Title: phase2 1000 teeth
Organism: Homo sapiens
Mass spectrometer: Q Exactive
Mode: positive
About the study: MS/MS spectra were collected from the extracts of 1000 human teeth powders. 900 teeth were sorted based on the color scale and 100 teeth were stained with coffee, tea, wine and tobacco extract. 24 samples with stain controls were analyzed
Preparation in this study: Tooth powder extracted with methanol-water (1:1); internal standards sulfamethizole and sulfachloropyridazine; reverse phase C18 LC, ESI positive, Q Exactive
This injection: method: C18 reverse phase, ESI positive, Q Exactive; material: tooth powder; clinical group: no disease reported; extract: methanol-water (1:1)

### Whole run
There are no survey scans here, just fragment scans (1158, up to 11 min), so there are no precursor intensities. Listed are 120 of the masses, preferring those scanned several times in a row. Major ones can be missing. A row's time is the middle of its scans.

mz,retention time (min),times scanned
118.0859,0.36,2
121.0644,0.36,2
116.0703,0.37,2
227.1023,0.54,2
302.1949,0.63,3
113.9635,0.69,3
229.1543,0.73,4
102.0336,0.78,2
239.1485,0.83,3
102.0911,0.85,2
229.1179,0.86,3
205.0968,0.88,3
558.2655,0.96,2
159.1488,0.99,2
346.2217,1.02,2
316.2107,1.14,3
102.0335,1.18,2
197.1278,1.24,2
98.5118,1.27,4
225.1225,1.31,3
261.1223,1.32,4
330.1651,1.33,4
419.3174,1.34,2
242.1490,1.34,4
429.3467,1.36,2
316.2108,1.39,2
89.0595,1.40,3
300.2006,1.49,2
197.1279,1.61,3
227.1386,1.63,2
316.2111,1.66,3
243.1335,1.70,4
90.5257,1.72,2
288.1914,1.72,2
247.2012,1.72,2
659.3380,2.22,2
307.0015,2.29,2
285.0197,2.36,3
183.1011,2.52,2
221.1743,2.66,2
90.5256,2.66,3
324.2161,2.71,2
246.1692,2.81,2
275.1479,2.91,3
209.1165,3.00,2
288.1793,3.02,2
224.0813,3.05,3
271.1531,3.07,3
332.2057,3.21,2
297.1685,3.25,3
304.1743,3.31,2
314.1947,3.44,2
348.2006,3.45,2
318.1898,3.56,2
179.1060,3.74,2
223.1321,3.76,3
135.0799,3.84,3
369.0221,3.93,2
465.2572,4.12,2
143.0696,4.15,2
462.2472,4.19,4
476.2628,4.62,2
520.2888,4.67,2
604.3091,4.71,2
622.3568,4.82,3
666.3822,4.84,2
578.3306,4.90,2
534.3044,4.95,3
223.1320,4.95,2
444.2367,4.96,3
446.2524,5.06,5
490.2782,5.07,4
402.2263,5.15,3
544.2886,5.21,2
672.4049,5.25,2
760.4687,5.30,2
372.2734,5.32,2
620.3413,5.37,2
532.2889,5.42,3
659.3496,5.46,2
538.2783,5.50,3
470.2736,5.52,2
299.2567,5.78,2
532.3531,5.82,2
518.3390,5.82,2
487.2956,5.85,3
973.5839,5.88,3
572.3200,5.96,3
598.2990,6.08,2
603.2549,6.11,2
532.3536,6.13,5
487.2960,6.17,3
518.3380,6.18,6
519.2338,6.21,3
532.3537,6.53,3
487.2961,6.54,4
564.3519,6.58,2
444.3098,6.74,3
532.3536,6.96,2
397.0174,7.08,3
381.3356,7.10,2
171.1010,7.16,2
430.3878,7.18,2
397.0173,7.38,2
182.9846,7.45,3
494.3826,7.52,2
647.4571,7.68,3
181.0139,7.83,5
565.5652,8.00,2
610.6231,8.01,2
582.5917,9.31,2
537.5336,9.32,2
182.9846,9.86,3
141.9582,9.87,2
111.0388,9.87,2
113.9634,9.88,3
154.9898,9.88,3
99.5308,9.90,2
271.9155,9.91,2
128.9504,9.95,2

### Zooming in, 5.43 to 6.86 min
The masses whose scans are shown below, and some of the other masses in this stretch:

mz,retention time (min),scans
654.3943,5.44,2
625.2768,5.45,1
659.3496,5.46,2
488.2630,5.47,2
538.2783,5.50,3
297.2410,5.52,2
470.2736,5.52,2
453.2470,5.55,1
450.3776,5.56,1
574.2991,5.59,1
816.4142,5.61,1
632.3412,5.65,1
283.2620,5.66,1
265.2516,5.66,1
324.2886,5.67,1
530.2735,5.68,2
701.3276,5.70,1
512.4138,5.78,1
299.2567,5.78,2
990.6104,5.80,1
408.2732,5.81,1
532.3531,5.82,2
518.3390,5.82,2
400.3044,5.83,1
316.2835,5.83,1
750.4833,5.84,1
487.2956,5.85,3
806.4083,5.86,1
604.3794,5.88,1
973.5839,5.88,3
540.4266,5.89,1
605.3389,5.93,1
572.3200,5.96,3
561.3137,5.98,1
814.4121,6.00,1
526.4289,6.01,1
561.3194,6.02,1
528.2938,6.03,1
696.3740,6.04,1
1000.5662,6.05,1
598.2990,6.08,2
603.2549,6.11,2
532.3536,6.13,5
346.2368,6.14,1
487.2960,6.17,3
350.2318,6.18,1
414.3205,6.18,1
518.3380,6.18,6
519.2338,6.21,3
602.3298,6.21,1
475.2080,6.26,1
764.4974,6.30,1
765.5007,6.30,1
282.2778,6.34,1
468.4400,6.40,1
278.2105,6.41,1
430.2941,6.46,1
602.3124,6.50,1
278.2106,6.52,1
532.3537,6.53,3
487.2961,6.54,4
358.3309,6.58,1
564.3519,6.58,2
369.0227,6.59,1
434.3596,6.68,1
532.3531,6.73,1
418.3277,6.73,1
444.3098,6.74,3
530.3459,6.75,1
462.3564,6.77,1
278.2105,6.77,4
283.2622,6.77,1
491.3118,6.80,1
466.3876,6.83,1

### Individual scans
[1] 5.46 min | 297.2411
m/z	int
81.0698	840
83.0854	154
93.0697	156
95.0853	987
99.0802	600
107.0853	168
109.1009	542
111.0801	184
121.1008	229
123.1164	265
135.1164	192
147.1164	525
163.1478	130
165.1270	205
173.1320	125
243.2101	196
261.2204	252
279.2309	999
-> The ion is C18H33O3+. Confidence 1.00.
Fragment ions:
279.2309: C18H31O2+ (H2O lost)
261.2204: C18H29O+ (2 H2O lost)
243.2101: C18H27+ (3 H2O lost)
165.1270: C11H17O+
163.1478: C12H19+
147.1164: C11H15+
135.1164: C10H15+
123.1164: C9H15+
121.1008: C9H13+
111.0801: C7H11O+
109.1009: C8H13+
107.0853: C8H11+
99.0802: C6H11O+
95.0853: C7H11+
93.0697: C7H9+
83.0854: C6H11+
81.0698: C6H9+

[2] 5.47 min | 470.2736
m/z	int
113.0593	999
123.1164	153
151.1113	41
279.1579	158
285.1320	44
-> Ion C24H40NO8+, likely [M+NH4]+ of C24H36O8; structure open. Confidence 0.92.
Fragment ions:
285.1320: C14H21O6+
279.1579: C16H23O4+
151.1113: C10H15O+
123.1164: C9H15+
113.0593: C6H9O2+

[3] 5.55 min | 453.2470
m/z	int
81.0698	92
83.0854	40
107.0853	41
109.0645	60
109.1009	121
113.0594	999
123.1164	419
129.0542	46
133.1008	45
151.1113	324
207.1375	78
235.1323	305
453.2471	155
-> Elutes with scan 2, and the two masses fit one molecule, C24H36O8, as [M+NH4]+ there and [M+H]+ here. So this ion is probably C24H37O8+.
Fragment ions:
453.2471: C24H37O8+ (precursor)
235.1323: C14H19O3+
207.1375: C13H19O2+
151.1113: C10H15O+
133.1008: C10H13+
129.0542: C6H9O3+
123.1164: C9H15+
113.0594: C6H9O2+
109.1009: C8H13+
109.0645: C7H9O+
107.0853: C8H11+
83.0854: C6H11+
81.0698: C6H9+

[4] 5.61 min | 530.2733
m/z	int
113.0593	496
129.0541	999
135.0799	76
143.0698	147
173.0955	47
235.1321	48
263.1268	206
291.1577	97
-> Ion C29H40NO8+, likely [M+NH4]+ of C29H36O8; structure open. Confidence 1.00.
Fragment ions:
291.1577: C17H23O4+
263.1268: C15H19O4+
235.1321: C14H19O3+
173.0955: C12H13O+
143.0698: C7H11O3+
135.0799: C9H11O+
129.0541: C6H9O3+
113.0593: C6H9O2+

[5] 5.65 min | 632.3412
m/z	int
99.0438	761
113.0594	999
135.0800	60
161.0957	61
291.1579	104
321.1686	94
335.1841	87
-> Ion C34H50NO10+, likely [M+NH4]+ of C34H46O10; structure open. Confidence 0.98.
Fragment ions:
335.1841: C19H27O5+
321.1686: C18H25O5+
291.1579: C17H23O4+
161.0957: C11H13O+
135.0800: C9H11O+
113.0594: C6H9O2+
99.0438: C5H7O2+
Possible structures for C34H46O10 [M+NH4]+ (probability):
C=CC(=O)OCCOCCOCCOc1ccc(C(C)(C)c2ccc(OCCOCCOCCOC(=O)C(=C)C)cc2)cc1 (in silico): 16%
something else: 84%

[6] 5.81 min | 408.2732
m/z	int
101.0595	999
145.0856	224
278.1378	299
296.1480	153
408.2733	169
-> The ion is C23H38NO5+. Confidence 0.99.
Fragment ions:
408.2733: C23H38NO5+ (precursor)
296.1480: C15H22NO5+
278.1378: C15H20NO4+
145.0856: C7H13O3+
101.0595: C5H9O2+

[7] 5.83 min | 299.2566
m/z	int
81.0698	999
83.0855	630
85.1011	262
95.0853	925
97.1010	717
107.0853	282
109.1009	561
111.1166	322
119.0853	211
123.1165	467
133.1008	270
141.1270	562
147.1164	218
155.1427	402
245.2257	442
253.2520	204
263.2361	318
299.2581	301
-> Level 3: related to FA 18:2, with +H2O (+18.0106 Da). That gives C18H35O3+. Suggests water added: a hydrated form, or a less dehydrated ion of the same compound. The scaffold is a hypothesis.
Fragment ions:
299.2581: C18H35O3+ (precursor)
263.2361: C18H31O+ (2 H2O lost)
245.2257: C18H29+ (3 H2O lost)
155.1427: C10H19O+
147.1164: C11H15+
141.1270: C9H17O+
133.1008: C10H13+
123.1165: C9H15+
119.0853: C9H11+
111.1166: C8H15+
109.1009: C8H13+
107.0853: C8H11+
97.1010: C7H13+
95.0853: C7H11+
85.1011: C6H13+
83.0855: C6H11+
81.0698: C6H9+

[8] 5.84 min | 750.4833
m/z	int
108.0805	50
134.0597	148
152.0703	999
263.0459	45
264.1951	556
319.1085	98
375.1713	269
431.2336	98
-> Low-mass fragments fit 152.0703 C8H10NO2+, 108.0805 C7H10N+. Candidate ion formulas, none certain: C45H69NO6P+, score 0.13.

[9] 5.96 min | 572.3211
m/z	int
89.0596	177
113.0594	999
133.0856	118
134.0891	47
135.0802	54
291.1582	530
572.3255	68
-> Ion C32H46NO8+, likely [M+NH4]+ of C32H42O8; structure open. Confidence 0.95. Class: Benzene and substituted derivatives.
Fragment ions:
572.3255: C32H46NO8+ (precursor)
291.1582: C17H23O4+
135.0802: C9H11O+
113.0594: C6H9O2+

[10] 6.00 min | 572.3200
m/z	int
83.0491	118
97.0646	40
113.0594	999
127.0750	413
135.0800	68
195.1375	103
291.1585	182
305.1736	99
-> Ion C32H46NO8+, likely [M+NH4]+ of C32H42O8; structure open. Confidence 0.94.
Fragment ions:
305.1736: C18H25O4+
291.1585: C17H23O4+
195.1375: C12H19O2+
135.0800: C9H11O+
127.0750: C7H11O2+
113.0594: C6H9O2+
97.0646: C6H9O+
83.0491: C5H7O+

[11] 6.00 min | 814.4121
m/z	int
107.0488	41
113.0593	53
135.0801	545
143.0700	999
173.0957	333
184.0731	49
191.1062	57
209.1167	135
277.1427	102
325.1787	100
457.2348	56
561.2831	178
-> [M+NH4]+ of C47H56O11; best candidate, uncertain: C=C(C)C(=O)OCC(O)COc1ccc(C(C)(C)c2ccc(OCC(O)COc3ccc(C(C)(C)c4ccc(OCC(O)COC(=O)C(=C)C)cc4)cc3)cc2)cc1. Confidence 0.64.
Fragment ions:
561.2831: C34H41O7+
457.2348: C30H33O4+
325.1787: C21H25O3+
277.1427: C16H21O4+
209.1167: C12H17O3+
191.1062: C12H15O2+
173.0957: C12H13O+
143.0700: C7H11O3+
135.0801: C9H11O+
113.0593: C6H9O2+
107.0488: C7H7O+
Possible structures for C47H56O11 [M+NH4]+ (probability):
C=C(C)C(=O)OCC(O)COc1ccc(C(C)(C)c2ccc(OCC(O)COc3ccc(C(C)(C)c4ccc(OCC(O)COC(=O)C(=C)C)cc4)cc3)cc2)cc1: 64%
C=CCC(=O)OCC(O)COc1ccc(C(C)(C)c2ccc(OCC(O)COc3ccc(C(C)(C)c4ccc(OCC(O)COC(=O)CC=C)cc4)cc3)cc2)cc1 (in silico): 4%
something else: 32%

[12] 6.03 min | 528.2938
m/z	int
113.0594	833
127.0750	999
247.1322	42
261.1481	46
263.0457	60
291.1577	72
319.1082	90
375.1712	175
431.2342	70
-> Ion C30H42NO7+, likely [M+NH4]+ of C30H38O7; structure open. Confidence 0.99.
Fragment ions:
291.1577: C17H23O4+
261.1481: C16H21O3+
247.1322: C15H19O3+
127.0750: C7H11O2+
113.0594: C6H9O2+

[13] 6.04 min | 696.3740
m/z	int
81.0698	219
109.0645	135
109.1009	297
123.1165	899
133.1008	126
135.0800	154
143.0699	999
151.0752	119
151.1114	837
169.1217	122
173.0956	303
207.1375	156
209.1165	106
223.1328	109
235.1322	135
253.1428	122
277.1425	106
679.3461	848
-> Mass differences fit NH3 to 679.3461. Low-mass fragments fit 151.1114 C10H15O+, 143.0699 C7H11O3+, 135.0800 C9H11O+, 133.1008 C10H13+, 123.1165 C9H15+, 109.1009 C8H13+, 109.0645 C7H9O+, 81.0698 C6H9+. Candidate ion formulas, none certain: C39H54NO10+, score 0.26; C36H58NO10S+, score 0.11.

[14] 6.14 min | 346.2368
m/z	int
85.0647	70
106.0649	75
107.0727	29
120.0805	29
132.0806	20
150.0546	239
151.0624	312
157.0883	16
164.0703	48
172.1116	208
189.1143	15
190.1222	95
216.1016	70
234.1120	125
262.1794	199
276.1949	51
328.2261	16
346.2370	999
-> Ion C21H32NO3+, likely [M+H]+ of C21H31NO3; structure open. Confidence 0.78.
Fragment ions:
346.2370: C21H32NO3+ (precursor)
328.2261: C21H30NO2+ (H2O lost)
276.1949: C17H26NO2+ (C4H6O lost)
262.1794: C16H24NO2+ (C5H8O lost)
234.1120: C13H16NO3+
216.1016: C13H14NO2+
190.1222: C12H16NO+
172.1116: C12H14N+
164.0703: C9H10NO2+
151.0624: C8H9NO2+•
150.0546: C8H8NO2+
132.0806: C9H10N+
120.0805: C8H10N+
106.0649: C7H8N+
85.0647: C5H9O+

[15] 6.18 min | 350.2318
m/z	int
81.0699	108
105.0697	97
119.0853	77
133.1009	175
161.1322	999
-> The ion is C20H32NO4+. Confidence 0.99.
Fragment ions:
161.1322: C12H17+
133.1009: C10H13+
119.0853: C9H11+
105.0697: C8H9+
81.0699: C6H9+

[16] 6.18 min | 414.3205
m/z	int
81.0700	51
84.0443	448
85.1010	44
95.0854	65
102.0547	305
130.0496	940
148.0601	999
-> Level 2: Glu-C18:0 | C23H43NO5 | [M+H]+ | CCCCCCCCCCCCCCCCCC(=O)NC(CCC(=O)O)C(=O)O Branching and double-bond position are not determined by this spectrum.
Fragment ions:
148.0601: C5H10NO4+
130.0496: C5H8NO3+
102.0547: C4H8NO2+
95.0854: C7H11+
85.1010: C6H13+
84.0443: C4H6NO+
81.0700: C6H9+

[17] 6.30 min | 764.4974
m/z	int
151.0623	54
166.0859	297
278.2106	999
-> Ion formula probably C41H72NaO11+. The selected precursor is its M+1 isotope peak.

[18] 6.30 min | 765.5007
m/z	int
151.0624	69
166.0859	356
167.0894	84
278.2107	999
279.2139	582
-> Ion formula probably C41H72NaO11+. The selected precursor is its M+2 isotope peak.

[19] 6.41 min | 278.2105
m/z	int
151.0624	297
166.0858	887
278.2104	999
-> Level 2: 2-Ethylhexyl 4-(dimethylamino)benzoate | C17H27NO2 | [M+H]+ | CN(C)c1ccc(C(=O)OCC(CC)CCCC)cc1 The isomer Terbucarb (CNC(=O)Oc1c(C(C)(C)C)cc(C)cc1C(C)(C)C) fits about as well.
Fragment ions:
278.2104: C17H28NO2+ (precursor)
166.0858: C9H12NO2+
151.0624: C8H9NO2+•

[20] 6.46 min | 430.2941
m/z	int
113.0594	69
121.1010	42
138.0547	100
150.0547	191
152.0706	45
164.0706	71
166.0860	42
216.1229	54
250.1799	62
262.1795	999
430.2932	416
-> The ion is C26H40NO4+. Confidence 1.00.
Fragment ions:
430.2932: C26H40NO4+ (precursor)
262.1795: C16H24NO2+
250.1799: C15H24NO2+
216.1229: C10H18NO4+
166.0860: C9H12NO2+
164.0706: C9H10NO2+
152.0706: C8H10NO2+
150.0547: C8H8NO2+
138.0547: C7H8NO2+
121.1010: C9H13+
113.0594: C6H9O2+

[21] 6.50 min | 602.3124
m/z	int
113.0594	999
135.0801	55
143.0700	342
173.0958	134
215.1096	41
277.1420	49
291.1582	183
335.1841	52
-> Low-mass fragments fit 143.0700 C7H11O3+, 135.0801 C9H11O+, 113.0594 C6H9O2+. Candidate ion formulas, none certain: C33H48NO7S+, score 0.10.

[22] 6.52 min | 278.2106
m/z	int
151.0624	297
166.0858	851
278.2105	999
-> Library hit: 2-Ethylhexyl 4-(dimethylamino)benzoate; C17H27NO2; [M+H]+; CCCCC(CC)COC(=O)c1ccc(N(C)C)cc1. The spectrum does not separate it from Terbucarb (CNC(=O)Oc1c(C(C)(C)C)cc(C)cc1C(C)(C)C).
Fragment ions:
278.2105: C17H28NO2+ (precursor)
166.0858: C9H12NO2+
151.0624: C8H9NO2+•

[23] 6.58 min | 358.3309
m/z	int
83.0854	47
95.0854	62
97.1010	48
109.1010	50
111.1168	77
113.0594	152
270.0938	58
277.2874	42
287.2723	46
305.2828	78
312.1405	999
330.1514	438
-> Ion C21H44NO3+, likely [M+NH4]+ of C21H40O3; structure open. Some main peaks are unassigned, so the spectrum may be mixed.

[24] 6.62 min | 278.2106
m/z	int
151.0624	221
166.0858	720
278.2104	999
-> Best structure, with high confidence: 2-Ethylhexyl 4-(dimethylamino)benzoate, CCCCC(CC)COC(=O)c1ccc(N(C)C)cc1 (C17H27NO2, [M+H]+). Confidence 0.93.
Fragment ions:
278.2104: C17H28NO2+ (precursor)
166.0858: C9H12NO2+
151.0624: C8H9NO2+•
Possible structures for C17H27NO2 [M+H]+ (probability):
2-Ethylhexyl 4-(dimethylamino)benzoate, CCCCC(CC)COC(=O)c1ccc(N(C)C)cc1: 93%
something else: 7%

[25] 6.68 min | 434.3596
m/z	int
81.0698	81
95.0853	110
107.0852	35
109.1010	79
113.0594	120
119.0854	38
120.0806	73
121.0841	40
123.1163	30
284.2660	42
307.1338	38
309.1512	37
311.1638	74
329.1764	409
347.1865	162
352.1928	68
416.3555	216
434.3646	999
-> Low-mass fragments fit 123.1163 C9H15+, 120.0806 C8H10N+, 119.0854 C9H11+, 113.0594 C6H9O2+, 109.1010 C8H13+, 107.0852 C8H11+, 95.0853 C7H11+, 81.0698 C6H9+. Often a marker: 120.0806 (phenylalanine immonium); isomers are possible.

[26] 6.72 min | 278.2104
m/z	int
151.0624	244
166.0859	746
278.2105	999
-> [M+H]+, C17H27NO2, CCCCC(CC)COC(=O)c1ccc(N(C)C)cc1, 2-Ethylhexyl 4-(dimethylamino)benzoate [level 2] The isomer Terbucarb (CNC(=O)Oc1c(C(C)(C)C)cc(C)cc1C(C)(C)C) fits about as well.
Fragment ions:
278.2105: C17H28NO2+ (precursor)
166.0859: C9H12NO2+
151.0624: C8H9NO2+•

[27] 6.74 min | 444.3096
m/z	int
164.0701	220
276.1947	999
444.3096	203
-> The ion is C27H42NO4+. Confidence 0.97.
Fragment ions:
444.3096: C27H42NO4+ (precursor)
276.1947: C17H26NO2+
164.0701: C9H10NO2+

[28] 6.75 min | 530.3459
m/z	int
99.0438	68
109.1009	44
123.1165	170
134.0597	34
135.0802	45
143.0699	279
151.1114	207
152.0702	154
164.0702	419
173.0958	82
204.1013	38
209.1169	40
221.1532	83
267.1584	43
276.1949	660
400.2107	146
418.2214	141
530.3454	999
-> The ion is C31H48NO6+. Confidence 0.94.
Fragment ions:
530.3454: C31H48NO6+ (precursor)
418.2214: C23H32NO6+
400.2107: C23H30NO5+
276.1949: C17H26NO2+
267.1584: C15H23O4+
221.1532: C14H21O2+
209.1169: C12H17O3+
204.1013: C12H14NO2+
173.0958: C12H13O+
164.0702: C9H10NO2+
152.0702: C8H10NO2+
151.1114: C10H15O+
143.0699: C7H11O3+
135.0802: C9H11O+
134.0597: C8H8NO+
123.1165: C9H15+
109.1009: C8H13+
99.0438: C5H7O2+

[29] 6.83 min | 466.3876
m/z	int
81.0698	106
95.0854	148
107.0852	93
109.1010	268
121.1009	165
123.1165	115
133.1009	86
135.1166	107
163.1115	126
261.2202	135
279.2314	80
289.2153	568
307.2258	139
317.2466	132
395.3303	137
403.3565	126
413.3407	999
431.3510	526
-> Ion C28H52NO4+, likely [M+NH4]+ of C28H48O4; structure open. Confidence 0.98.
Fragment ions:
431.3510: C28H47O3+ (H2O + NH3 lost)
413.3407: C28H45O2+ (2 H2O + NH3 lost)
403.3565: C27H47O2+ (CH5NO2 lost)
395.3303: C28H43O+
307.2258: C19H31O3+
279.2314: C18H31O2+
261.2202: C18H29O+
163.1115: C11H15O+
135.1166: C10H15+
133.1009: C10H13+
123.1165: C9H15+
121.1009: C9H13+
109.1010: C8H13+
107.0852: C8H11+
95.0854: C7H11+
81.0698: C6H9+

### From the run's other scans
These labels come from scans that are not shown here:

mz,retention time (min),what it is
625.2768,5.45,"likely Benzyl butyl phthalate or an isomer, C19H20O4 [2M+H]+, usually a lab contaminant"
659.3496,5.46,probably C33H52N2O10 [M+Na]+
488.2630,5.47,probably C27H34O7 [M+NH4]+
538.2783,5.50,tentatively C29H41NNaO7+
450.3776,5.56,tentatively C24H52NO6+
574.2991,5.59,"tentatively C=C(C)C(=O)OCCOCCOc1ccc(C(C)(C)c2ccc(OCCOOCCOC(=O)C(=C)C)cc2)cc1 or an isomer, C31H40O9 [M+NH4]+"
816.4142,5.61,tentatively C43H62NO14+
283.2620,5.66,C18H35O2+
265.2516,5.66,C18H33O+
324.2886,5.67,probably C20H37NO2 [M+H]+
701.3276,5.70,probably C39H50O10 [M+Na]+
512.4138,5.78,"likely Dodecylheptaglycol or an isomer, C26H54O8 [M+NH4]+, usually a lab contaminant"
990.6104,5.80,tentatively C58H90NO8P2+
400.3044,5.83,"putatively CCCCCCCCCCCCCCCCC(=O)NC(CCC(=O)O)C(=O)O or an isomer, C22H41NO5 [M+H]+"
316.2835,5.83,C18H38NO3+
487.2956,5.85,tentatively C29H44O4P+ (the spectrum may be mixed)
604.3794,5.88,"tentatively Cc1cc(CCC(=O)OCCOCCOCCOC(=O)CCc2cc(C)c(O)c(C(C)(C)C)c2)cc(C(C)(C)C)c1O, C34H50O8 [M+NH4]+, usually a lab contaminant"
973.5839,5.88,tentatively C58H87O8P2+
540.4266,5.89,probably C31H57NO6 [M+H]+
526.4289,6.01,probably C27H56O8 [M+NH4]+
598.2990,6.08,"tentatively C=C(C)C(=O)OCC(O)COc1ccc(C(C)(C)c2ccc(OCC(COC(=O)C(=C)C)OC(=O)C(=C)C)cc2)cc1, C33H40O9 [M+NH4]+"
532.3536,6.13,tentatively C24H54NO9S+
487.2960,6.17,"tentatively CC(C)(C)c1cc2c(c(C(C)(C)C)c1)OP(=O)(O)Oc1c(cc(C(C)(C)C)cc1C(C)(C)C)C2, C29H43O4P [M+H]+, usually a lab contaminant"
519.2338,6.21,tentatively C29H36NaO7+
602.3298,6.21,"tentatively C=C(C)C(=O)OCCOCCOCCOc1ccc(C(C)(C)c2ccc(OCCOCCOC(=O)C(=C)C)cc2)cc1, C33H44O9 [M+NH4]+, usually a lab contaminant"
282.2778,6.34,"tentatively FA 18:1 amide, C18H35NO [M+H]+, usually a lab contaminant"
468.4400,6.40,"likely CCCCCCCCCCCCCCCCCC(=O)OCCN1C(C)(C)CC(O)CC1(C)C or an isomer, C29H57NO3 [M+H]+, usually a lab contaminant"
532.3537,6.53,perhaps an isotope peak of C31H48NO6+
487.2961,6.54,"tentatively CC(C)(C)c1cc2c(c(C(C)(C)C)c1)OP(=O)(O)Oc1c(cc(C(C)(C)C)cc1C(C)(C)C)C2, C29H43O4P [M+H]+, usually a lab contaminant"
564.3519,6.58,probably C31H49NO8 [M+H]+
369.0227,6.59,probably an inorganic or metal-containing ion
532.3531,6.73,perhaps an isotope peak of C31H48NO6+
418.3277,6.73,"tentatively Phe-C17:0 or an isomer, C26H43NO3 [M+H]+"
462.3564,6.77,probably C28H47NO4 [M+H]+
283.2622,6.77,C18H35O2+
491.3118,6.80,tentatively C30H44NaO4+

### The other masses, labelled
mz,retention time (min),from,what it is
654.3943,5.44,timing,probably [M+NH4]+ of the molecule that gives 659.3496 (C33H52N2O10)
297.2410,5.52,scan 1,C18H33O3+
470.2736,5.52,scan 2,probably C24H36O8 [M+NH4]+
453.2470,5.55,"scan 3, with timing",probably [M+H]+ of the molecule that gives 470.2736 (C24H36O8)
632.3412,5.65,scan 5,probably C34H46O10 [M+NH4]+
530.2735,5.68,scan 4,probably C29H36O8 [M+NH4]+
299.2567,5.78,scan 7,C18H35O3+
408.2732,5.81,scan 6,C23H38NO5+
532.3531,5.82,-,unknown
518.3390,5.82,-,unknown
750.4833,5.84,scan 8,unknown
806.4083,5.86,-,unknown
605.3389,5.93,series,"probably an ethoxylated polymer, one of a series 44.026 Da apart in neutral mass"
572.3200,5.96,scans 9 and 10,probably C32H42O8 [M+NH4]+
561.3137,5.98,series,"probably an ethoxylated polymer, one of a series 44.026 Da apart in neutral mass"
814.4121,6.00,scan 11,"tentatively C=C(C)C(=O)OCC(O)COc1ccc(C(C)(C)c2ccc(OCC(O)COc3ccc(C(C)(C)c4ccc(OCC(O)COC(=O)C(=C)C)cc4)cc3)cc2)cc1, C47H56O11 [M+NH4]+"
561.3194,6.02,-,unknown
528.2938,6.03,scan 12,probably C30H38O7 [M+NH4]+
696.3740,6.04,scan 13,unknown
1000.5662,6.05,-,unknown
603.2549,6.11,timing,probably [M+Na]+ of the molecule that gives 598.2990 (C33H40O9)
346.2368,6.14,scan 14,probably C21H31NO3 [M+H]+
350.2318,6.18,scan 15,C20H32NO4+
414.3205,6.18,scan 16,"putatively Glu-C18:0 or an isomer, C23H43NO5 [M+H]+"
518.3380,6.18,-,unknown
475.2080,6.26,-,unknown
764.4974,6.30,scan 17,perhaps an isotope peak of C41H72NaO11+
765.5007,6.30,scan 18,perhaps an isotope peak of C41H72NaO11+
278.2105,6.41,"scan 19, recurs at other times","putatively 2-Ethylhexyl 4-(dimethylamino)benzoate or an isomer, C17H27NO2 [M+H]+ (perhaps background, or a peak's tail)"
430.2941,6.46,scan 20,C26H40NO4+
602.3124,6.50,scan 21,unknown
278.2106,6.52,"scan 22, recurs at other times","putatively 2-Ethylhexyl 4-(dimethylamino)benzoate or an isomer, C17H27NO2 [M+H]+ (perhaps background, or a peak's tail)"
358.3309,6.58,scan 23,probably C21H40O3 [M+NH4]+ (the spectrum may be mixed)
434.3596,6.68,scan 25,unknown
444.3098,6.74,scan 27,C27H42NO4+
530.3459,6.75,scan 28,C31H48NO6+
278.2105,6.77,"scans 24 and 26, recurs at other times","2-Ethylhexyl 4-(dimethylamino)benzoate, C17H27NO2 [M+H]+ (perhaps background, or a peak's tail)"
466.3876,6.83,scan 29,probably C28H48O4 [M+NH4]+

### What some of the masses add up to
- At 5.46 min, 2 masses probably come from one molecule, C33H52N2O10: 659.3496 [M+Na]+ and 654.3943 [M+NH4]+.
- At 5.52 min, 2 masses probably come from one molecule, C24H36O8: 470.2736 [M+NH4]+ and 453.2470 [M+H]+.
- At 6.08 min, 2 masses probably come from one molecule, tentatively C=C(C)C(=O)OCC(O)COc1ccc(C(C)(C)c2ccc(OCC(COC(=O)C(=C)C)OC(=O)C(=C)C)cc2)cc1 (C33H40O9): 598.2990 [M+NH4]+ and 603.2549 [M+Na]+.